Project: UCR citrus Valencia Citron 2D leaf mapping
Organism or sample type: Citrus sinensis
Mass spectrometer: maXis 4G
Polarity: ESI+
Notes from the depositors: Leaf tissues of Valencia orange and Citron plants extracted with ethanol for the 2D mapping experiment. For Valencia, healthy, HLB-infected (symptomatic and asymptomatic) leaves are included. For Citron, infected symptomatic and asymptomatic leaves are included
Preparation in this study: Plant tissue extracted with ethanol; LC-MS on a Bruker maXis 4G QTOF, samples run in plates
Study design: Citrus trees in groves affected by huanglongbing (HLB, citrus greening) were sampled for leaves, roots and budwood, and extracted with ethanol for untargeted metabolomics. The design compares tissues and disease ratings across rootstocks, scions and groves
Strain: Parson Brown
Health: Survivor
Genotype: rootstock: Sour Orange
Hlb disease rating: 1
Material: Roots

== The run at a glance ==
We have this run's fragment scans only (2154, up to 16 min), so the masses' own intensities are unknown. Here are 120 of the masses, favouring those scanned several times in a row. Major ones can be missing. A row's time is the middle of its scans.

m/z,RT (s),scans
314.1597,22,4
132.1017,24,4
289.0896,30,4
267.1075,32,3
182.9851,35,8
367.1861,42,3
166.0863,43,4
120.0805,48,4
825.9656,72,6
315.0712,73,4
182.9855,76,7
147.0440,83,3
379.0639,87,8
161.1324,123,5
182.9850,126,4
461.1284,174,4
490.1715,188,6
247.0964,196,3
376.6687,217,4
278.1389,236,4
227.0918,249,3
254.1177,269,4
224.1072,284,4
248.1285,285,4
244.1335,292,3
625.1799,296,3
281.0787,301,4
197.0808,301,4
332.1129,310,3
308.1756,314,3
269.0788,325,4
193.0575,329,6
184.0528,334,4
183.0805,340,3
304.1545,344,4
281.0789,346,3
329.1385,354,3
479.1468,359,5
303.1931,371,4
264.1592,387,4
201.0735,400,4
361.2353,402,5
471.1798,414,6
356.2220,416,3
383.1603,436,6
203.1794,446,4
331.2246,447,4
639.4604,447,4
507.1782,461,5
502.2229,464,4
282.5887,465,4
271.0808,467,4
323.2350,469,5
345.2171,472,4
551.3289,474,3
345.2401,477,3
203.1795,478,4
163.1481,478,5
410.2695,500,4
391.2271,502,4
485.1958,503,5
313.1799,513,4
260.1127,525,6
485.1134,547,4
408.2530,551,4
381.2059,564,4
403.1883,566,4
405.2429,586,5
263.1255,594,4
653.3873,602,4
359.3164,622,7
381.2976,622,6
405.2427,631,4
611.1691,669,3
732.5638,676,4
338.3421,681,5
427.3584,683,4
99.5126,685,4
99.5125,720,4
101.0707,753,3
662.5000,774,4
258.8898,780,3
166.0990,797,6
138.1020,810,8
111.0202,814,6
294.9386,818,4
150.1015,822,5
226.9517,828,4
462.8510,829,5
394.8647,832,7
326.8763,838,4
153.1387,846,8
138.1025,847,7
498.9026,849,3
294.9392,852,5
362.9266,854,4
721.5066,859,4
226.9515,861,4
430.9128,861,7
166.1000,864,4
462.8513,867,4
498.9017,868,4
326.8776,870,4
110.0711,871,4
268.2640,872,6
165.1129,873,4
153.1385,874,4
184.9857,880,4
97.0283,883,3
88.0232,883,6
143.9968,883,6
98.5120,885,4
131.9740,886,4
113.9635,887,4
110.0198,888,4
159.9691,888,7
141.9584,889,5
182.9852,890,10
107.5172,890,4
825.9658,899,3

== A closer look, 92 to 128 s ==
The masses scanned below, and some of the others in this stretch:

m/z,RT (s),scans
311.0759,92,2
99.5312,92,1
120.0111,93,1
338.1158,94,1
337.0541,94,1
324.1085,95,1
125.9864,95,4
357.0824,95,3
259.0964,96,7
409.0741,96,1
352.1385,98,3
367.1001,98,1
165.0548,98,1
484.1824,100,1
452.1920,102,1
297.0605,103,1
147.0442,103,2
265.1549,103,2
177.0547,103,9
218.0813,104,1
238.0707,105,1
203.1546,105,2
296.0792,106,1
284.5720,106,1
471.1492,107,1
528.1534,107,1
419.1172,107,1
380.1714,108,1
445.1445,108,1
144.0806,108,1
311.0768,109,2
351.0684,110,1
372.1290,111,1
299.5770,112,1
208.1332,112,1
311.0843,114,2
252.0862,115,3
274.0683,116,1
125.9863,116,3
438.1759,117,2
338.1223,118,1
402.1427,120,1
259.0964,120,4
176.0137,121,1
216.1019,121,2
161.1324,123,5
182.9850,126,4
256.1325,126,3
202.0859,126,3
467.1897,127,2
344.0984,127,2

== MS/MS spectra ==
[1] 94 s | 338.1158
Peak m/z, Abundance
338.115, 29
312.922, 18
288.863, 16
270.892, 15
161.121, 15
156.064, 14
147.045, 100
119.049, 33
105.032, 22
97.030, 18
Ranked ion formulas (unconfirmed): C15H20N3O4S+ 0.09. Fragments with one fitting formula: 97.030 C5H5O2+.

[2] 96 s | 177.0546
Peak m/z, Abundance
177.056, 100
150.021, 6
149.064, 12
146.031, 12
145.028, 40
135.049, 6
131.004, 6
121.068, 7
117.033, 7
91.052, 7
C10H9O3+; most likely C10H8O3 as [M+H]+. No structure assigned.

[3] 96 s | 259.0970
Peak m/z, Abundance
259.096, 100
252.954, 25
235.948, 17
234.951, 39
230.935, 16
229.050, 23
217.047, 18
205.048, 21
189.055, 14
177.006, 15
Best ion formula, uncertain: C15H15O4+.

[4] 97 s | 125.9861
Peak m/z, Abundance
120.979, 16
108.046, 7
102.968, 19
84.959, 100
Reads as calcium adduct ion (CaC3H4NO2+).

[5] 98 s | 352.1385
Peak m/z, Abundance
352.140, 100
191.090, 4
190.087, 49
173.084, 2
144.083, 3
C17H22NO7+; most likely C17H21NO7 as [M+H]+. No structure assigned.
Annotated peaks: 190.087: C11H12NO2+; 352.140: C17H22NO7+ (precursor)
Possible structures for C17H21NO7 [M+H]+ (probability): 0.09 Cn1c(=O)cc(COC2OC(CO)C(O)C(O)C2O)c2ccccc21 (in silico); 0.08 Cn1c(COC2OC(CO)C(O)C(O)C2O)cc(=O)c2ccccc21 (in silico); 0.83 none of these

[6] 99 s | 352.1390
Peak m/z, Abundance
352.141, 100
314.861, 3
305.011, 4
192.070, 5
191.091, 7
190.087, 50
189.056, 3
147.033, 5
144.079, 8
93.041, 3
C17H22NO7+; most likely C17H21NO7 as [M+H]+. No structure assigned. This scan alone may not settle the call.
Annotated peaks: 144.079: C10H10N+; 189.056: C11H9O3+; 190.087: C11H12NO2+; 352.141: C17H22NO7+ (precursor)
Possible structures for C17H21NO7 [M+H]+ (probability): 0.07 Cn1c(=O)cc(COC2OC(CO)C(O)C(O)C2O)c2ccccc21 (in silico); 0.06 Cn1c(COC2OC(CO)C(O)C(O)C2O)cc(=O)c2ccccc21 (in silico); 0.87 none of these

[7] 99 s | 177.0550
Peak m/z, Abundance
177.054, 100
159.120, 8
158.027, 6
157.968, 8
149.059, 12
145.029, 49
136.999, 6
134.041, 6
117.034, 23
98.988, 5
C10H9O3+; most likely C10H8O3 as [M+H]+. No structure assigned.
Annotated peaks: 117.034: C8H5O+ loss of C2H4O2; 145.029: C9H5O2+ loss of CH4O; 149.059: C9H9O2+ loss of CO; 177.054: C10H9O3+ (precursor)

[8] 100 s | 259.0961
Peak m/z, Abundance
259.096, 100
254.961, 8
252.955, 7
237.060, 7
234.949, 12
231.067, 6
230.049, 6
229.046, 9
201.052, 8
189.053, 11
Ion formula C15H15O4+; adduct and structure open. This scan alone may not settle the call.

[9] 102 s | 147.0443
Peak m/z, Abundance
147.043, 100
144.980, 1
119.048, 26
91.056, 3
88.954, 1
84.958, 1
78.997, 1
Ion formula C9H7O2+; adduct and structure open.
Annotated peaks: 119.048: C8H7O+ loss of CO; 147.043: C9H7O2+ (precursor)

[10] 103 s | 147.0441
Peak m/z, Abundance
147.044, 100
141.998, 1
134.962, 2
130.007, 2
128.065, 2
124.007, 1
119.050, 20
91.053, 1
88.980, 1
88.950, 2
Best ion formula, uncertain: C9H7O2+. Possibly formed in the source.
Annotated peaks: 91.053: C7H7+ loss of C2O2; 119.050: C8H7O+ loss of CO; 147.044: C9H7O2+ (precursor)

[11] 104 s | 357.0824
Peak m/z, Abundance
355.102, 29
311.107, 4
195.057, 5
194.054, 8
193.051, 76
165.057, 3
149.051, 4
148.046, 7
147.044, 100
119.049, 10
Best ion formula, uncertain: C15H17O10+.
Annotated peaks: 119.049: C8H7O+; 147.044: C9H7O2+; 193.051: C10H9O4+

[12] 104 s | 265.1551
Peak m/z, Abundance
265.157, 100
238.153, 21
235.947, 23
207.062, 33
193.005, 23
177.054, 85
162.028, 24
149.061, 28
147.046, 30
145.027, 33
[M+H]+ of C14H20N2O3; a weak lead is Feruloylputrescine, COc1cc(C=CC(=O)NCCCCN)ccc1O or something close to it. Much of the strong signal is not assigned to this ion.

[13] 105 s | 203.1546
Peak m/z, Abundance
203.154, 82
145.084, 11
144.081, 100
Ion formula C13H19N2+; adduct and structure open. Class: Indoles and derivatives.
Annotated peaks: 144.081: C10H10N+ loss of C3H9N; 203.154: C13H19N2+ (precursor)

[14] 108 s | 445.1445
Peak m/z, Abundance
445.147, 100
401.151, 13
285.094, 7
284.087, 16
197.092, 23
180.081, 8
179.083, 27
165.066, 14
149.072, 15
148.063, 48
Best ion formula, uncertain: C18H25N2O11+. Another ion of the same compound would help confirm this.
Annotated peaks: 149.072: C8H9N2O+; 165.066: C8H9N2O2+; 179.083: C9H11N2O2+; 180.081: C13H10N+; 197.092: C9H13N2O3+; 285.094: C8H17N2O9+; 445.147: C18H25N2O11+ (precursor)

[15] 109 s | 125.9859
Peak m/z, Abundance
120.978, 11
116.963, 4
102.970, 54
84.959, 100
Reads as calcium adduct ion (CaC3H4NO2+).

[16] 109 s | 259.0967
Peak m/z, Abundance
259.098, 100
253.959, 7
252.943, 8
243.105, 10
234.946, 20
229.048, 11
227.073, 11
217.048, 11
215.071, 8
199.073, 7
Best ion formula, uncertain: C15H15O4+.

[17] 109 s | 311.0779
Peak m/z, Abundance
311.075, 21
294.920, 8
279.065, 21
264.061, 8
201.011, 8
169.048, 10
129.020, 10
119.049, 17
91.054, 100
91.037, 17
Best ion formula, uncertain: C14H15O8+. This scan alone may not settle the call.
Annotated peaks: 91.054: C7H7+; 119.049: C8H7O+; 311.075: C14H15O8+ (precursor)

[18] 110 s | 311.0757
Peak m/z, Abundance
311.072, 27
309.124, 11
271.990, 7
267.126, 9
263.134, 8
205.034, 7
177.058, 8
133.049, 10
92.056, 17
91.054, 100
C14H15O8+; most likely C14H14O8 as [M+H]+. No structure assigned. This scan alone may not settle the call.
Annotated peaks: 91.054: C7H7+; 133.049: C5H9O4+; 205.034: C7H9O7+

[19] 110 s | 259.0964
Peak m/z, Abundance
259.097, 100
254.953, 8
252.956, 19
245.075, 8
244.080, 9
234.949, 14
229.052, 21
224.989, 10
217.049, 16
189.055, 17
Ion formula C15H15O4+; adduct and structure open.

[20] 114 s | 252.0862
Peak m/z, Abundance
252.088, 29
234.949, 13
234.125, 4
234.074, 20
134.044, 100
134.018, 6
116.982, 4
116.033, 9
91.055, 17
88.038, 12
Best ion formula, uncertain: C12H14NO5+. This scan alone may not settle the call.
Annotated peaks: 91.055: C7H7+; 116.033: C4H6NO3+; 116.982: C3HO5+; 134.044: C4H8NO4+; 234.074: C12H12NO4+ loss of H2O; 252.088: C12H14NO5+ (precursor)

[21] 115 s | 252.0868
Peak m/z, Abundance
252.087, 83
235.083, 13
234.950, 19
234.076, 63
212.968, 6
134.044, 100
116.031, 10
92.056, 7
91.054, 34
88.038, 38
Likely Phenylacetylaspartic acid, O=C(O)CC(NC(=O)Cc1ccccc1)C(=O)O (C12H13NO5, [M+H]+). Class: Carboxylic acids and derivatives.
Annotated peaks: 91.054: C7H7+ benzyl/tropylium; 134.044: C4H8NO4+; 234.076: C12H12NO4+ loss of H2O; 252.087: C12H14NO5+ (precursor)
Possible structures for C12H13NO5 [M+H]+ (probability): 0.87 Phenylacetylaspartic acid, O=C(O)CC(NC(=O)Cc1ccccc1)C(=O)O; 0.13 none of these

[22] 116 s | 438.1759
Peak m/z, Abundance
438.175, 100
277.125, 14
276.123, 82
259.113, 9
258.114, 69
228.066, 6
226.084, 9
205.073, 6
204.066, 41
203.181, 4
C21H28NO9+; most likely C21H27NO9 as [M+H]+. No structure assigned. Class: Quinolines and derivatives.
Annotated peaks: 204.066: C11H10NO3+; 228.066: C13H10NO3+; 258.114: C15H16NO3+; 259.113: C19H15O+; 276.123: C15H18NO4+; 438.175: C21H28NO9+ (precursor)

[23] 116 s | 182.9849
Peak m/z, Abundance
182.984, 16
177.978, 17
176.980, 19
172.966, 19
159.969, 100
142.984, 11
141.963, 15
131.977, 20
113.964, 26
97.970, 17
Reads as inorganic or metal-containing ion. This scan alone may not settle the call.

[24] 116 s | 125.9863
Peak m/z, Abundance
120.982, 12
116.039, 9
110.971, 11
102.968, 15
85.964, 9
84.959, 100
Reads as calcium adduct ion (CaC3H4NO2+).

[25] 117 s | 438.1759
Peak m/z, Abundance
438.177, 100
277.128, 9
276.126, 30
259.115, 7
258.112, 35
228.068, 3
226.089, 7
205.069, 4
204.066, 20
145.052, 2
Ion formula C21H28NO9+; adduct and structure open. This scan alone may not settle the call.

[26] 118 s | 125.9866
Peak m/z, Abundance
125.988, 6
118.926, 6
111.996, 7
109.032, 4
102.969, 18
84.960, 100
Reads as calcium adduct ion (CaC3H4NO2+).

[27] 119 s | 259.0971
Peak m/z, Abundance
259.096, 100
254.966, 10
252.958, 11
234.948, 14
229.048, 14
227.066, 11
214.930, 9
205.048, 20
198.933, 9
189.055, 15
Best ion formula, uncertain: C15H15O4+.

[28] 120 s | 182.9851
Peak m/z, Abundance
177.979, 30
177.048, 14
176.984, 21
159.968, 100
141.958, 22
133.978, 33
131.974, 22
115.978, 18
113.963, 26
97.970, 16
Reads as inorganic or metal-containing ion.

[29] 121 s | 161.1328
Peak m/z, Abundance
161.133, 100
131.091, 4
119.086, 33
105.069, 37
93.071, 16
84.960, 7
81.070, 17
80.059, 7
Ion formula C12H17+; adduct and structure open.
Annotated peaks: 81.070: C6H9+ loss of C6H8; 93.071: C7H9+ loss of C5H8; 105.069: C8H9+ loss of C4H8; 119.086: C9H11+ loss of C3H6; 161.133: C12H17+ (precursor)

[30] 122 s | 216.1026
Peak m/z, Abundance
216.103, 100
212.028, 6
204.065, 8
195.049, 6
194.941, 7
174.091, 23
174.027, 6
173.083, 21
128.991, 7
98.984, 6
Best ion formula, uncertain: C13H14NO2+.

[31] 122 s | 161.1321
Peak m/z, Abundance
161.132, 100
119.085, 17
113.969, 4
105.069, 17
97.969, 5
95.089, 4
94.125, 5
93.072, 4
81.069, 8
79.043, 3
Ion formula C12H17+; adduct and structure open. This scan alone may not settle the call.
Annotated peaks: 81.069: C6H9+ loss of C6H8; 105.069: C8H9+ loss of C4H8; 119.085: C9H11+ loss of C3H6; 161.132: C12H17+ (precursor)
Possible structures for C12H18O [M+H-H2O]+ (probability): 0.12 1-ethenyl-2-methyl-5-prop-1-en-2-ylcyclohex-2-en-1-ol, C=CC1(O)CC(C(=C)C)CC=C1C; 0.06 CC1(C)C2CC=C(C3(O)CC3)C1C2; 0.03 3-(6,6-dimethyl-2-bicyclo[3.1.1]hept-2-enyl)prop-2-en-1-ol, CC1(C)C2CC=C(C=CCO)C1C2; 0.03 4,7-dimethyl-2,3,4,4a,5,6-hexahydronaphthalen-2-ol, CC1=CC2=CC(O)CC(C)C2CC1; 0.76 none of these

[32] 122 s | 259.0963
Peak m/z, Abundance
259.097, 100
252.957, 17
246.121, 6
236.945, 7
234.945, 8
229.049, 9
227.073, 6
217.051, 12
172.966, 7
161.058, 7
Best ion formula, uncertain: C15H15O4+.

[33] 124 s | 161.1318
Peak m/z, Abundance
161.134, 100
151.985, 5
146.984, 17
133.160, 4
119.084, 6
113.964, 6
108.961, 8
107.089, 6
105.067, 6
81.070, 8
Best ion formula, uncertain: C12H17+.

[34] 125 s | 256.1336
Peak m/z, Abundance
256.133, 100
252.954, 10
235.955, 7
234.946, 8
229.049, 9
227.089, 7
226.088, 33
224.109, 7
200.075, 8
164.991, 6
Best ion formula, uncertain: C16H18NO2+.

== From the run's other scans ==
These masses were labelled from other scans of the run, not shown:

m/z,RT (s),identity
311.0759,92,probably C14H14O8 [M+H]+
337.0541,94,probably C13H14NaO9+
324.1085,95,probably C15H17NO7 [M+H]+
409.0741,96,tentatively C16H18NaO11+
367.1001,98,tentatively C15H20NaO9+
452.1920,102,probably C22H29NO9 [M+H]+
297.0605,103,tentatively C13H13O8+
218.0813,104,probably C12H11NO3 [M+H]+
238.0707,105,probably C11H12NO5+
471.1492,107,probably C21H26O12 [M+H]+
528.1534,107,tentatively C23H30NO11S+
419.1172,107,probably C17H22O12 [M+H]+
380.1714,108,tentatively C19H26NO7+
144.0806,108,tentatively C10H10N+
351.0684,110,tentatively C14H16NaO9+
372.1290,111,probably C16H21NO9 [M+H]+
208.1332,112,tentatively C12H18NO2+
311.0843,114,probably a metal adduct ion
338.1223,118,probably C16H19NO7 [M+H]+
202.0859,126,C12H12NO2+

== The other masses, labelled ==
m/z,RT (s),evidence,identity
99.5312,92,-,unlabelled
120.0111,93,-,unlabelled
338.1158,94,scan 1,unlabelled
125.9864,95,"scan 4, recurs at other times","probably a calcium adduct ion (perhaps background, or a peak's tail)"
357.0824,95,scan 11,tentatively C15H17O10+
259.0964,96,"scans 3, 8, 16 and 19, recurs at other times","tentatively C15H15O4+ (perhaps background, or a peak's tail)"
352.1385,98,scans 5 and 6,probably C17H21NO7 [M+H]+
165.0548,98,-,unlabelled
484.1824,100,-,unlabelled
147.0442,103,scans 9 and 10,C9H7O2+
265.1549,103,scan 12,"tentatively Feruloylputrescine or an isomer, C14H20N2O3 [M+H]+ (the spectrum may be mixed)"
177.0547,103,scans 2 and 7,probably C10H8O3 [M+H]+
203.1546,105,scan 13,C13H19N2+
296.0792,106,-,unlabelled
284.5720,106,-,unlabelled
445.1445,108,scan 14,tentatively C18H25N2O11+
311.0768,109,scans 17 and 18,probably C14H14O8 [M+H]+
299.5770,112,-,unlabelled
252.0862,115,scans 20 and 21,"likely Phenylacetylaspartic acid, C12H13NO5 [M+H]+"
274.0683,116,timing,probably [M+Na]+ of the molecule that gives 252.0862 (likely Phenylacetylaspartic acid)
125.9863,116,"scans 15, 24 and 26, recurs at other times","probably a calcium adduct ion (perhaps background, or a peak's tail)"
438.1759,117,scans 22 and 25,probably C21H27NO9 [M+H]+
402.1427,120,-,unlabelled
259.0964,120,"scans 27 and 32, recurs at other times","tentatively C15H15O4+ (perhaps background, or a peak's tail)"
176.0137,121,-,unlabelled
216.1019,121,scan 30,tentatively C13H14NO2+
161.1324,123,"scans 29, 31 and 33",C12H17+
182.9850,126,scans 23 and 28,probably an inorganic or metal-containing ion
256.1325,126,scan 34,tentatively C16H18NO2+
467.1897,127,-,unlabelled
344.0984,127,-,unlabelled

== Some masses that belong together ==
- At 115 s, 2 masses probably come from one molecule, likely Phenylacetylaspartic acid (C12H13NO5): 252.0862 [M+H]+ and 274.0683 [M+Na]+.